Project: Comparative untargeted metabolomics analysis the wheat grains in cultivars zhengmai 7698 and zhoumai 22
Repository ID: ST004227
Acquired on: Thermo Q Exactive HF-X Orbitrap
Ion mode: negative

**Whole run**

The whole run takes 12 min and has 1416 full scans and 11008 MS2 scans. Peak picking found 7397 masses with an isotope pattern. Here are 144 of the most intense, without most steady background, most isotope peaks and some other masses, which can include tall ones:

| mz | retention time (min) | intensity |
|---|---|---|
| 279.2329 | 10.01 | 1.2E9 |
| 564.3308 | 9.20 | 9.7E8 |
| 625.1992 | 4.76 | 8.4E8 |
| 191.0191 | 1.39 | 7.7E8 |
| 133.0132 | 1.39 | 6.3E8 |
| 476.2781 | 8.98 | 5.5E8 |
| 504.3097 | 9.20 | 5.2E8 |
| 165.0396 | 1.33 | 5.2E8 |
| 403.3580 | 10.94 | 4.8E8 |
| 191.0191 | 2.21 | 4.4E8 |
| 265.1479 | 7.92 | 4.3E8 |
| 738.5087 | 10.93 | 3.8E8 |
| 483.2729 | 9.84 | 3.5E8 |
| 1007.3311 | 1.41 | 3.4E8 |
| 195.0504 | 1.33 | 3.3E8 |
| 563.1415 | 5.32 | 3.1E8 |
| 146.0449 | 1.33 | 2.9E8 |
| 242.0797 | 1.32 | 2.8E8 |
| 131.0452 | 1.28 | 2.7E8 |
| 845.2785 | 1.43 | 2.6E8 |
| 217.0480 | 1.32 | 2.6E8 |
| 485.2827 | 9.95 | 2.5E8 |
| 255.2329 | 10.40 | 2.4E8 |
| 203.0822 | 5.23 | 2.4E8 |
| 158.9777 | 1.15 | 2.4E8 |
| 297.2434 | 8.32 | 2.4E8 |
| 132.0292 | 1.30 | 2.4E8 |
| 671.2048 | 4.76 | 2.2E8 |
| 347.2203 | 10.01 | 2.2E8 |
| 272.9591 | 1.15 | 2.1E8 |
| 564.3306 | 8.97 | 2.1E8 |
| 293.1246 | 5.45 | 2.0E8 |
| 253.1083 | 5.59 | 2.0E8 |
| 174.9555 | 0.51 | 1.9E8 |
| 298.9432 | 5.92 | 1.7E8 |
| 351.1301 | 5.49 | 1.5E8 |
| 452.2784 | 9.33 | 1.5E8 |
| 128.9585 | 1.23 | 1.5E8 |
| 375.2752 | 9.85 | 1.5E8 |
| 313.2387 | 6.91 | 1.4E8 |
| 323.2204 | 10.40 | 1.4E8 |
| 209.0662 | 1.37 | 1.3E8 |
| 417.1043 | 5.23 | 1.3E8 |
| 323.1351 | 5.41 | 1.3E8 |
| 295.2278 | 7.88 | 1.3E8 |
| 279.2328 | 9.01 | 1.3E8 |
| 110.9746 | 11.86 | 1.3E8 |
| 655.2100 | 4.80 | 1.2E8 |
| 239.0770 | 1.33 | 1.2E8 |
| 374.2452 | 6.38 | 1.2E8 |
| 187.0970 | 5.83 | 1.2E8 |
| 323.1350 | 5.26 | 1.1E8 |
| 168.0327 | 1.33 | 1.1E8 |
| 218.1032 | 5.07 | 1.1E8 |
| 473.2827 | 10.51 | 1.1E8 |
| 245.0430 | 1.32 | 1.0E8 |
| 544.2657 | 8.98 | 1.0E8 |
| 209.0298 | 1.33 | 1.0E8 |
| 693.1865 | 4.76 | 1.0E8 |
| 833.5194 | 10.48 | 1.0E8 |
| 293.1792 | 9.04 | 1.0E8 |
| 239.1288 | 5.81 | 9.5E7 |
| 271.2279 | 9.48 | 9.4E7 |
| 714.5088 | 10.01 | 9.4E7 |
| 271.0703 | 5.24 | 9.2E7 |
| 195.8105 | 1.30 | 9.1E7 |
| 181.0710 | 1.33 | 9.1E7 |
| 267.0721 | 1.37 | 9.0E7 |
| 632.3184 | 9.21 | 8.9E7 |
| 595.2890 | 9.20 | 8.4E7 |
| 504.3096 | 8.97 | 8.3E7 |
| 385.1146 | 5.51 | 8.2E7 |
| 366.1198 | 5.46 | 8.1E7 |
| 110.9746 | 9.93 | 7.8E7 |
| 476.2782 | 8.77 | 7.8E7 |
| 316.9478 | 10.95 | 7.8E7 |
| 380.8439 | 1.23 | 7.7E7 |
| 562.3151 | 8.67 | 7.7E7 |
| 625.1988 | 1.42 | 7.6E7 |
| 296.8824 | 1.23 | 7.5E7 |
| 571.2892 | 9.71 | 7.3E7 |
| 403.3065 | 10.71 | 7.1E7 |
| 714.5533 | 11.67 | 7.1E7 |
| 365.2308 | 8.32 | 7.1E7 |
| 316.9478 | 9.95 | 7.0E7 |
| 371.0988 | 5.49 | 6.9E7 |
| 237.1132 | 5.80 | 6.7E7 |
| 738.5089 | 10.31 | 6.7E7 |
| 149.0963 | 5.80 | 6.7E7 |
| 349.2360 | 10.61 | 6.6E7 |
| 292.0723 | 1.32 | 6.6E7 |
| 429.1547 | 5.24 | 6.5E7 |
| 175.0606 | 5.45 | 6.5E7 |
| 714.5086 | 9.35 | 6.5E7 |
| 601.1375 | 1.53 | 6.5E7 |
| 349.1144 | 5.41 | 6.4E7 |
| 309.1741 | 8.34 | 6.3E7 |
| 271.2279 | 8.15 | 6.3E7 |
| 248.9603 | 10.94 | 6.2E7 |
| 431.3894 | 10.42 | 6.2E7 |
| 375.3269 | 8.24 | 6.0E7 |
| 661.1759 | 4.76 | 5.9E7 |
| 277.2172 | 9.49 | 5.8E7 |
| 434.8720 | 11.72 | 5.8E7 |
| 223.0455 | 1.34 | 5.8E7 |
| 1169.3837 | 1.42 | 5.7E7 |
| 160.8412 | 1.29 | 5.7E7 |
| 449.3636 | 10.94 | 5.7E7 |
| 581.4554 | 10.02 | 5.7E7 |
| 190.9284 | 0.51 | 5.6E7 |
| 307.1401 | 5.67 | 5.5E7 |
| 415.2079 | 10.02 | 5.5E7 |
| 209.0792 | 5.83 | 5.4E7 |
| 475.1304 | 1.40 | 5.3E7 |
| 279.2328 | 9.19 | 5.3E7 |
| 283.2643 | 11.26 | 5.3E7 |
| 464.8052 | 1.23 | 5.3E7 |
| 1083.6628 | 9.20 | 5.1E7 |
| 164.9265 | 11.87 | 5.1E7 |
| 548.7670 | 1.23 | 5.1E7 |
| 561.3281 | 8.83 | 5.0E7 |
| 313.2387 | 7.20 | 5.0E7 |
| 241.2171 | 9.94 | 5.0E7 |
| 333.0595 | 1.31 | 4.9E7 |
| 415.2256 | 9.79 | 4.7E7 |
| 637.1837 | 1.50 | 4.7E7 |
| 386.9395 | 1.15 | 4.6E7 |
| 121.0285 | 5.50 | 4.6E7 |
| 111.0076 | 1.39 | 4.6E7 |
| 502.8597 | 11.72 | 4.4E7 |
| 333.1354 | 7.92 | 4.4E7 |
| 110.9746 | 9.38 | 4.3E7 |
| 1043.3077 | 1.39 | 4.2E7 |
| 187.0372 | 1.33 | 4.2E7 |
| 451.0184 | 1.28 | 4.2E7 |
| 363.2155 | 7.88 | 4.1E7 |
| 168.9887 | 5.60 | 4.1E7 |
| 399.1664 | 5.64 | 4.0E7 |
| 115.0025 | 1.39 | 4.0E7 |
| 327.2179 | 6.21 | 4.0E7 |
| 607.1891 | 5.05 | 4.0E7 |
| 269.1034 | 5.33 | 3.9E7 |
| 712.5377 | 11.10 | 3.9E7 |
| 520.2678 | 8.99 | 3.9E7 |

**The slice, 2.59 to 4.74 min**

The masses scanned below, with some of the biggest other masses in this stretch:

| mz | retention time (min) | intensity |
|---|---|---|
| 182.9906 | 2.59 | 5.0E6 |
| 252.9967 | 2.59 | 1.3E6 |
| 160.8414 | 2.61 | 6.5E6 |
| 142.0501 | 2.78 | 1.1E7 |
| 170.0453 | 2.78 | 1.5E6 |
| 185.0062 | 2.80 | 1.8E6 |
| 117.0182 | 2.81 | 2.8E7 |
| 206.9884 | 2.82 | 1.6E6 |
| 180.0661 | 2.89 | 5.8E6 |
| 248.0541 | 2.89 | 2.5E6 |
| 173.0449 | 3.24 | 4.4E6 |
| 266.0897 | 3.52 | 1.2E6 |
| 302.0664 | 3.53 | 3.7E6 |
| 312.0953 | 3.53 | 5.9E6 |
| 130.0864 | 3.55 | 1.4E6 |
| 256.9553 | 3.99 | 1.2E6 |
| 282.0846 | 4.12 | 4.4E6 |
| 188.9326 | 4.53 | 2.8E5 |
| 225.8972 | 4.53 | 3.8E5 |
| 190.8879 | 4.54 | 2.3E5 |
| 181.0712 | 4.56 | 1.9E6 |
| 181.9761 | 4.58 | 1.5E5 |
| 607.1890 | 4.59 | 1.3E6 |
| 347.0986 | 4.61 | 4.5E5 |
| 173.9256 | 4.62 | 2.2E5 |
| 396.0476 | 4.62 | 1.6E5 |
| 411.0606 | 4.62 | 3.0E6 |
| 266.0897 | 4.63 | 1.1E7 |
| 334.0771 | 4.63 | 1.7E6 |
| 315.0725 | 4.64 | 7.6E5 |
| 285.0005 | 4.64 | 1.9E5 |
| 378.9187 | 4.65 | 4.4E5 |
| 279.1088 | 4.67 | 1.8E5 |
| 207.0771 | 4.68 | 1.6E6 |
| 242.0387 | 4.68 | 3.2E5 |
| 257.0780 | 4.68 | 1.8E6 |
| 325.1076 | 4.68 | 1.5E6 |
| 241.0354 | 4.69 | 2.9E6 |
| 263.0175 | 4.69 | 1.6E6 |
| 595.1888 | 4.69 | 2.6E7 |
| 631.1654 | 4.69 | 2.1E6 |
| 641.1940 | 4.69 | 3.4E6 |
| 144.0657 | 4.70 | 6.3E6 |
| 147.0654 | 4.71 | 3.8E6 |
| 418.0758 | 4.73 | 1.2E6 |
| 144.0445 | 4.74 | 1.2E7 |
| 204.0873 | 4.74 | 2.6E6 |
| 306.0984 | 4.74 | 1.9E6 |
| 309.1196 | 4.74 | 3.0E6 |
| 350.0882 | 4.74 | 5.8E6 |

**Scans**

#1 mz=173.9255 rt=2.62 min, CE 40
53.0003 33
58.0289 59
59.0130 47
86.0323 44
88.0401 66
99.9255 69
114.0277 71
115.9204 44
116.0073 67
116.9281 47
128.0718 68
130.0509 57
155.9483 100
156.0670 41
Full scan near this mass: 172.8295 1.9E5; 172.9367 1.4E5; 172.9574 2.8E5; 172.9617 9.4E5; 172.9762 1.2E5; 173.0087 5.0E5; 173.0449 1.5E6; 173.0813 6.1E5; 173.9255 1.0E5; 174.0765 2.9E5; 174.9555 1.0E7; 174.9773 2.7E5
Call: Likely inorganic or metal-containing ion. A better scan would help confirm this. Estimated probability 0.78. The spectrum may be mixed.

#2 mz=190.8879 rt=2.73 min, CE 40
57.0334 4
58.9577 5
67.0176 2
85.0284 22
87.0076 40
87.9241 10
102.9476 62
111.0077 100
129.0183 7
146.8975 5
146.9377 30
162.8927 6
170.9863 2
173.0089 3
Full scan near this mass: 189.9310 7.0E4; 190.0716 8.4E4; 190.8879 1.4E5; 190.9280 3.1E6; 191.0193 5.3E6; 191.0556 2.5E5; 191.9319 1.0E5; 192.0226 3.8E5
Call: No formula scored well. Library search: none. The spectrum may be mixed.

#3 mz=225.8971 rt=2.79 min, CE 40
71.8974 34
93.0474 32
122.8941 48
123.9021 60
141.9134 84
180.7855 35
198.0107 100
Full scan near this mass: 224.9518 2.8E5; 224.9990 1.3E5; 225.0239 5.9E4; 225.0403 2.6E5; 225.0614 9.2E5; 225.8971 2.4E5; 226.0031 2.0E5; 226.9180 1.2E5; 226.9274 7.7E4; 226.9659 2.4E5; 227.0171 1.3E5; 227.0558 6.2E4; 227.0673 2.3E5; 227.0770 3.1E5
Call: Likely inorganic or metal-containing ion. Estimated probability 0.65. The spectrum may be mixed.

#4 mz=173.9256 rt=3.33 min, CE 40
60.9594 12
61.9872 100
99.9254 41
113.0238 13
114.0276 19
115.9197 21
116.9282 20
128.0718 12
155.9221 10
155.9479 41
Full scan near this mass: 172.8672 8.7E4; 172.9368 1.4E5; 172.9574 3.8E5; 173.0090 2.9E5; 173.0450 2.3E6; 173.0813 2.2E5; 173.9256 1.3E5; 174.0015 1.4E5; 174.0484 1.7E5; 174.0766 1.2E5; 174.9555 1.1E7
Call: Likely inorganic or metal-containing ion. Estimated probability 0.80. The spectrum may be mixed.

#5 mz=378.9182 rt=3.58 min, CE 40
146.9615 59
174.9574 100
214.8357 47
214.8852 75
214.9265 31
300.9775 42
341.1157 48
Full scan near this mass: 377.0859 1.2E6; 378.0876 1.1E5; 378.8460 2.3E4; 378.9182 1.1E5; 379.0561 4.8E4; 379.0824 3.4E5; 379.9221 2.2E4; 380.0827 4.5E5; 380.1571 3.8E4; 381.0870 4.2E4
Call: Likely inorganic or metal-containing ion. Estimated probability 0.65. The spectrum may be mixed.

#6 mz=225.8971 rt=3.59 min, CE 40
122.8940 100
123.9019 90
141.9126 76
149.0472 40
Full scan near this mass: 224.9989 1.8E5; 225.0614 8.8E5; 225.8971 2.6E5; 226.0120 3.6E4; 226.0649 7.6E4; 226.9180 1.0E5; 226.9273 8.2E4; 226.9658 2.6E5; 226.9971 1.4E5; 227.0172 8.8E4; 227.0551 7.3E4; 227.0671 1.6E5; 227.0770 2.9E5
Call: Likely inorganic or metal-containing ion. Estimated probability 0.65.

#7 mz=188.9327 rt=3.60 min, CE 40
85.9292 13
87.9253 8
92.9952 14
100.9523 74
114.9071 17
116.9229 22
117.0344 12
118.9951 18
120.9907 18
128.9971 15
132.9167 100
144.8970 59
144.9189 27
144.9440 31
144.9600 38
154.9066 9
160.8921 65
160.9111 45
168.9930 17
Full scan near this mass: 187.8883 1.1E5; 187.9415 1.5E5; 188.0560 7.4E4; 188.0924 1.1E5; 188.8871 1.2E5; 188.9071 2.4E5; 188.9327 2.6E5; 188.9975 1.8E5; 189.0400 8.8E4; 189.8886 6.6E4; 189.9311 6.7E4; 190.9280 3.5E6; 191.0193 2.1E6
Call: Likely inorganic or metal-containing ion. Estimated probability 0.80. The spectrum may be mixed.

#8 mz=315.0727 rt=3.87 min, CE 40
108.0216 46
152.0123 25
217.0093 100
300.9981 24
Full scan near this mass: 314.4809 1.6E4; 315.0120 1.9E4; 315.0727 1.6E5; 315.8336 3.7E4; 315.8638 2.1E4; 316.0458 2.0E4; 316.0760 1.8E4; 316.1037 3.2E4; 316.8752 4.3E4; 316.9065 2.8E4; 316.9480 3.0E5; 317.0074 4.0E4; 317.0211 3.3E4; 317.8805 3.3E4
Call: Composition C13H15O9-; not identified further. A better scan would help confirm this. Much of the strong signal is not assigned to this ion.

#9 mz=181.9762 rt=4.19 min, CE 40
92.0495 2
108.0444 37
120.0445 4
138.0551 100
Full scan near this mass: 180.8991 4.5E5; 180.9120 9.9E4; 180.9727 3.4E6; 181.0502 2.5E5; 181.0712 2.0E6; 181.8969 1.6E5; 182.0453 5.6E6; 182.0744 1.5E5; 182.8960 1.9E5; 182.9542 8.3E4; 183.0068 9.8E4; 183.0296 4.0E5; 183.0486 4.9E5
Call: No formula scored well. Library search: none. The spectrum may be mixed.

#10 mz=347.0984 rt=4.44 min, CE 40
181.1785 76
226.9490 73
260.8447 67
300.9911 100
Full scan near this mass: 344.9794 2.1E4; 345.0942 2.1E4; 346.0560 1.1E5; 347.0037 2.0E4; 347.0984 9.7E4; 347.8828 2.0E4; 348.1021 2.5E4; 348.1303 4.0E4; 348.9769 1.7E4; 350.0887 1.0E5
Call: Composition C14H19O10-; not identified further. A better scan would help confirm this. Much of the strong signal is not assigned to this ion.

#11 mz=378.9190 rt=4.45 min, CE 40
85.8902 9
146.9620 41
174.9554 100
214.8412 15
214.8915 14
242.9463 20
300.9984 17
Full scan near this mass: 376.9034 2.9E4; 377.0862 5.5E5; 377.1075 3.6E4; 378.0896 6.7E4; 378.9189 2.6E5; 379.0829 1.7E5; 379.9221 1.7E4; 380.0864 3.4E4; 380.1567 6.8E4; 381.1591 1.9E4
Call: Likely inorganic or metal-containing ion. Estimated probability 0.80.

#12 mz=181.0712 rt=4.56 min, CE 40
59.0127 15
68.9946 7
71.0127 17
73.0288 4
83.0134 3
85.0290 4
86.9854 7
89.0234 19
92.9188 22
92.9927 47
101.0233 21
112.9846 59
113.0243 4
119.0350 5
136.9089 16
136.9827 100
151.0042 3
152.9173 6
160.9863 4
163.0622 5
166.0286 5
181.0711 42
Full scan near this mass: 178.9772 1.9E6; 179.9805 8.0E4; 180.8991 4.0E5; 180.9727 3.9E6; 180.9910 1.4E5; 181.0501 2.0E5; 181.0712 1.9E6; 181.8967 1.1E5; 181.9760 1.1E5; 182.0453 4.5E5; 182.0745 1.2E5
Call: No formula scored well. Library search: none. The spectrum may be mixed.

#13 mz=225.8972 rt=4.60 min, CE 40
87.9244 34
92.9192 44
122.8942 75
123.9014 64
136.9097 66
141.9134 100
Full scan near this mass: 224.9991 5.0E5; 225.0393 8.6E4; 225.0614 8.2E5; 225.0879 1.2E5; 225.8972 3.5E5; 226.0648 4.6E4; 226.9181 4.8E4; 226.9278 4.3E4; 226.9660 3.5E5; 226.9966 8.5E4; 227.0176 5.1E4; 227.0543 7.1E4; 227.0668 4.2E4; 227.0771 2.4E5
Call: Likely inorganic or metal-containing ion. Estimated probability 0.80.

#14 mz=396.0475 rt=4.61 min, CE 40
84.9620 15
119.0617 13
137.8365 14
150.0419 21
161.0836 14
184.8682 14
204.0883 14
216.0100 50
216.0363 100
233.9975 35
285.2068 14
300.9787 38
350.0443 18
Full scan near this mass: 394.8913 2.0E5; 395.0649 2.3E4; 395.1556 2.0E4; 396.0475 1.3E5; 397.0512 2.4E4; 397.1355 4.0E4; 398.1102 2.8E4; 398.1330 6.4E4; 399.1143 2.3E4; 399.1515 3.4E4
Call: Tentative formulas, best first: C16H12F2N3O5S- 0.39. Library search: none.

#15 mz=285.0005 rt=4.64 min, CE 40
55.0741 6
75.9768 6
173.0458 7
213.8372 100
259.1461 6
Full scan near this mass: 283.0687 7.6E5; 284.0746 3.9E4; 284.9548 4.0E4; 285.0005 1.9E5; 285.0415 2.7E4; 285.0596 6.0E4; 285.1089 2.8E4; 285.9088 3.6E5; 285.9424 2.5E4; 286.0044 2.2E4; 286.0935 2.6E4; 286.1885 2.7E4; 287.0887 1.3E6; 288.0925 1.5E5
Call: Likely inorganic or metal-containing ion. Estimated probability 0.65.

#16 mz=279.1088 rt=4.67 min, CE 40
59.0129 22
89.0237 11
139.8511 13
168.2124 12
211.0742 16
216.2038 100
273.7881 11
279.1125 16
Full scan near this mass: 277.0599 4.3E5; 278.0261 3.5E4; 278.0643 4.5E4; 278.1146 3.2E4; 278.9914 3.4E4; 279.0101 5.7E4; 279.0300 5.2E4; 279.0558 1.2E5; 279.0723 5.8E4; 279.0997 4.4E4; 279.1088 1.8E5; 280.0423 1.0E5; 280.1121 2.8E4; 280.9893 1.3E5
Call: Ion formula probably C11H19O8-. A better scan would help confirm this. Much of the strong signal is not assigned to this ion. The spectrum may be mixed.

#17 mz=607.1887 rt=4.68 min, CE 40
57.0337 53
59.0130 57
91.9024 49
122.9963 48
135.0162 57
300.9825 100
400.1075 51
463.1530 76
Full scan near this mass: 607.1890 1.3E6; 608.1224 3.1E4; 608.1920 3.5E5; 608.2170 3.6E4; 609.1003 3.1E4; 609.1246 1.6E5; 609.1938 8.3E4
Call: Ion formula probably C25H35O17-. A better scan would help confirm this.

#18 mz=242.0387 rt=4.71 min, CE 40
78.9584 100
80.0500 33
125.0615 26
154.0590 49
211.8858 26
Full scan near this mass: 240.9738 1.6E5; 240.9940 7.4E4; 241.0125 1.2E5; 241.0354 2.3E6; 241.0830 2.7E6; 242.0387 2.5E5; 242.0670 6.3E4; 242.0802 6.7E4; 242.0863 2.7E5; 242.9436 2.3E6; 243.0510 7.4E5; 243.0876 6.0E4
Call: Ion formula probably C10H9O7-. The selected precursor is its M+1 isotope peak. The spectrum may be mixed.

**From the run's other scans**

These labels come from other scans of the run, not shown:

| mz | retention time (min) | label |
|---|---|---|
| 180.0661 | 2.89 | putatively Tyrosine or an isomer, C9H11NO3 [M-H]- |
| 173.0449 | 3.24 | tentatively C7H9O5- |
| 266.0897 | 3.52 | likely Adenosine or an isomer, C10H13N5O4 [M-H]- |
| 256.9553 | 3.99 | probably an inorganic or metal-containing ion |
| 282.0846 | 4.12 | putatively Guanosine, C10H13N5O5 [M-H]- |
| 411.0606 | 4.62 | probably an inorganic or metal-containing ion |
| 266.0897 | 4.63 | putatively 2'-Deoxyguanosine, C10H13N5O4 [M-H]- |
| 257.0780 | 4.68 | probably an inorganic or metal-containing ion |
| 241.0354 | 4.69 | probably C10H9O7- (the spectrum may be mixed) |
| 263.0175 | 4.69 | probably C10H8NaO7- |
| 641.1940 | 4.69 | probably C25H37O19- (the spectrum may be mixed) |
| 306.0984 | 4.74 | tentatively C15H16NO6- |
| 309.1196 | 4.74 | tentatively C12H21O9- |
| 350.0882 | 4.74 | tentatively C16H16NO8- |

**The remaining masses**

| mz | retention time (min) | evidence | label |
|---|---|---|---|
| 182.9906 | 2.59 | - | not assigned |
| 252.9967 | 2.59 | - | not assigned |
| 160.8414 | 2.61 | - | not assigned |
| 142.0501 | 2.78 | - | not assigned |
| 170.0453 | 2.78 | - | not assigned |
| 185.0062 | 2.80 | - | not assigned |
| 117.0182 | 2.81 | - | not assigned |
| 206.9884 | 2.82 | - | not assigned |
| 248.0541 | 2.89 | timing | probably [M-H+HCOONa]- of the molecule that gives 180.0661 (putatively Tyrosine or an isomer) |
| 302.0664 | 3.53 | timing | probably [M+Cl]- of the molecule that gives 266.0897 (likely Adenosine or an isomer) |
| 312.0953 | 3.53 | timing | probably [M+HCOO]- of the molecule that gives 266.0897 (likely Adenosine or an isomer) |
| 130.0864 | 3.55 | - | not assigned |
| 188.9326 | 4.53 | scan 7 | probably an inorganic or metal-containing ion |
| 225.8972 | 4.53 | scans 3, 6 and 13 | probably an inorganic or metal-containing ion |
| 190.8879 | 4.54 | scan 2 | not assigned |
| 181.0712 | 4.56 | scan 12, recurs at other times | not assigned (perhaps background, or a peak's tail) |
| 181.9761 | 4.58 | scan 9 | not assigned |
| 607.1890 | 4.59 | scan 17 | tentatively C25H35O17- |
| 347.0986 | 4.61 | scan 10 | probably C14H19O10- (the spectrum may be mixed) |
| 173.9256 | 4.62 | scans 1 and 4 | probably an inorganic or metal-containing ion |
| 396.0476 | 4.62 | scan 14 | not assigned |
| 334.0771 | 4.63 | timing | probably [M-H+HCOONa]- of the molecule that gives 266.0897 (putatively 2'-Deoxyguanosine) |
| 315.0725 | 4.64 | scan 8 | probably C13H15O9- (the spectrum may be mixed) |
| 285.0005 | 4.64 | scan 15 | probably an inorganic or metal-containing ion |
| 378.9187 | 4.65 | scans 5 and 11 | probably an inorganic or metal-containing ion |
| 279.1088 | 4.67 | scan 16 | tentatively C11H19O8- (the spectrum may be mixed) |
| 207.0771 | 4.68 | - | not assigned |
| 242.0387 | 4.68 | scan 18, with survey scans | probably an isotope peak of 241.0354 |
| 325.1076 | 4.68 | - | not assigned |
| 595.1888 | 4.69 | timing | probably [M-H]- of the molecule that gives 641.1940 (C24H36O17) |
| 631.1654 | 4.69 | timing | probably [M+Cl]- of the molecule that gives 641.1940 (C24H36O17) |
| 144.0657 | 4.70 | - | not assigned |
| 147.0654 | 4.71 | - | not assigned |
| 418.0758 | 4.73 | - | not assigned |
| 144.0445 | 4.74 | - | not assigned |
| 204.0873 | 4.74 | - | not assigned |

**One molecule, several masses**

- At 2.89 min, 2 masses probably come from one molecule, putatively Tyrosine or an isomer (C9H11NO3): 180.0661 [M-H]- and 248.0541 [M-H+HCOONa]-.
- At 3.52 min, 3 masses probably come from one molecule, likely Adenosine or an isomer (C10H13N5O4): 266.0897 [M-H]-, 312.0953 [M+HCOO]- and 302.0664 [M+Cl]-.
- At 4.63 min, 2 masses probably come from one molecule, putatively 2'-Deoxyguanosine (C10H13N5O4): 266.0897 [M-H]- and 334.0771 [M-H+HCOONa]-.
- At 4.69 min, 3 masses probably come from one molecule, C24H36O17: 641.1940 [M+HCOO]-, 595.1888 [M-H]- and 631.1654 [M+Cl]-.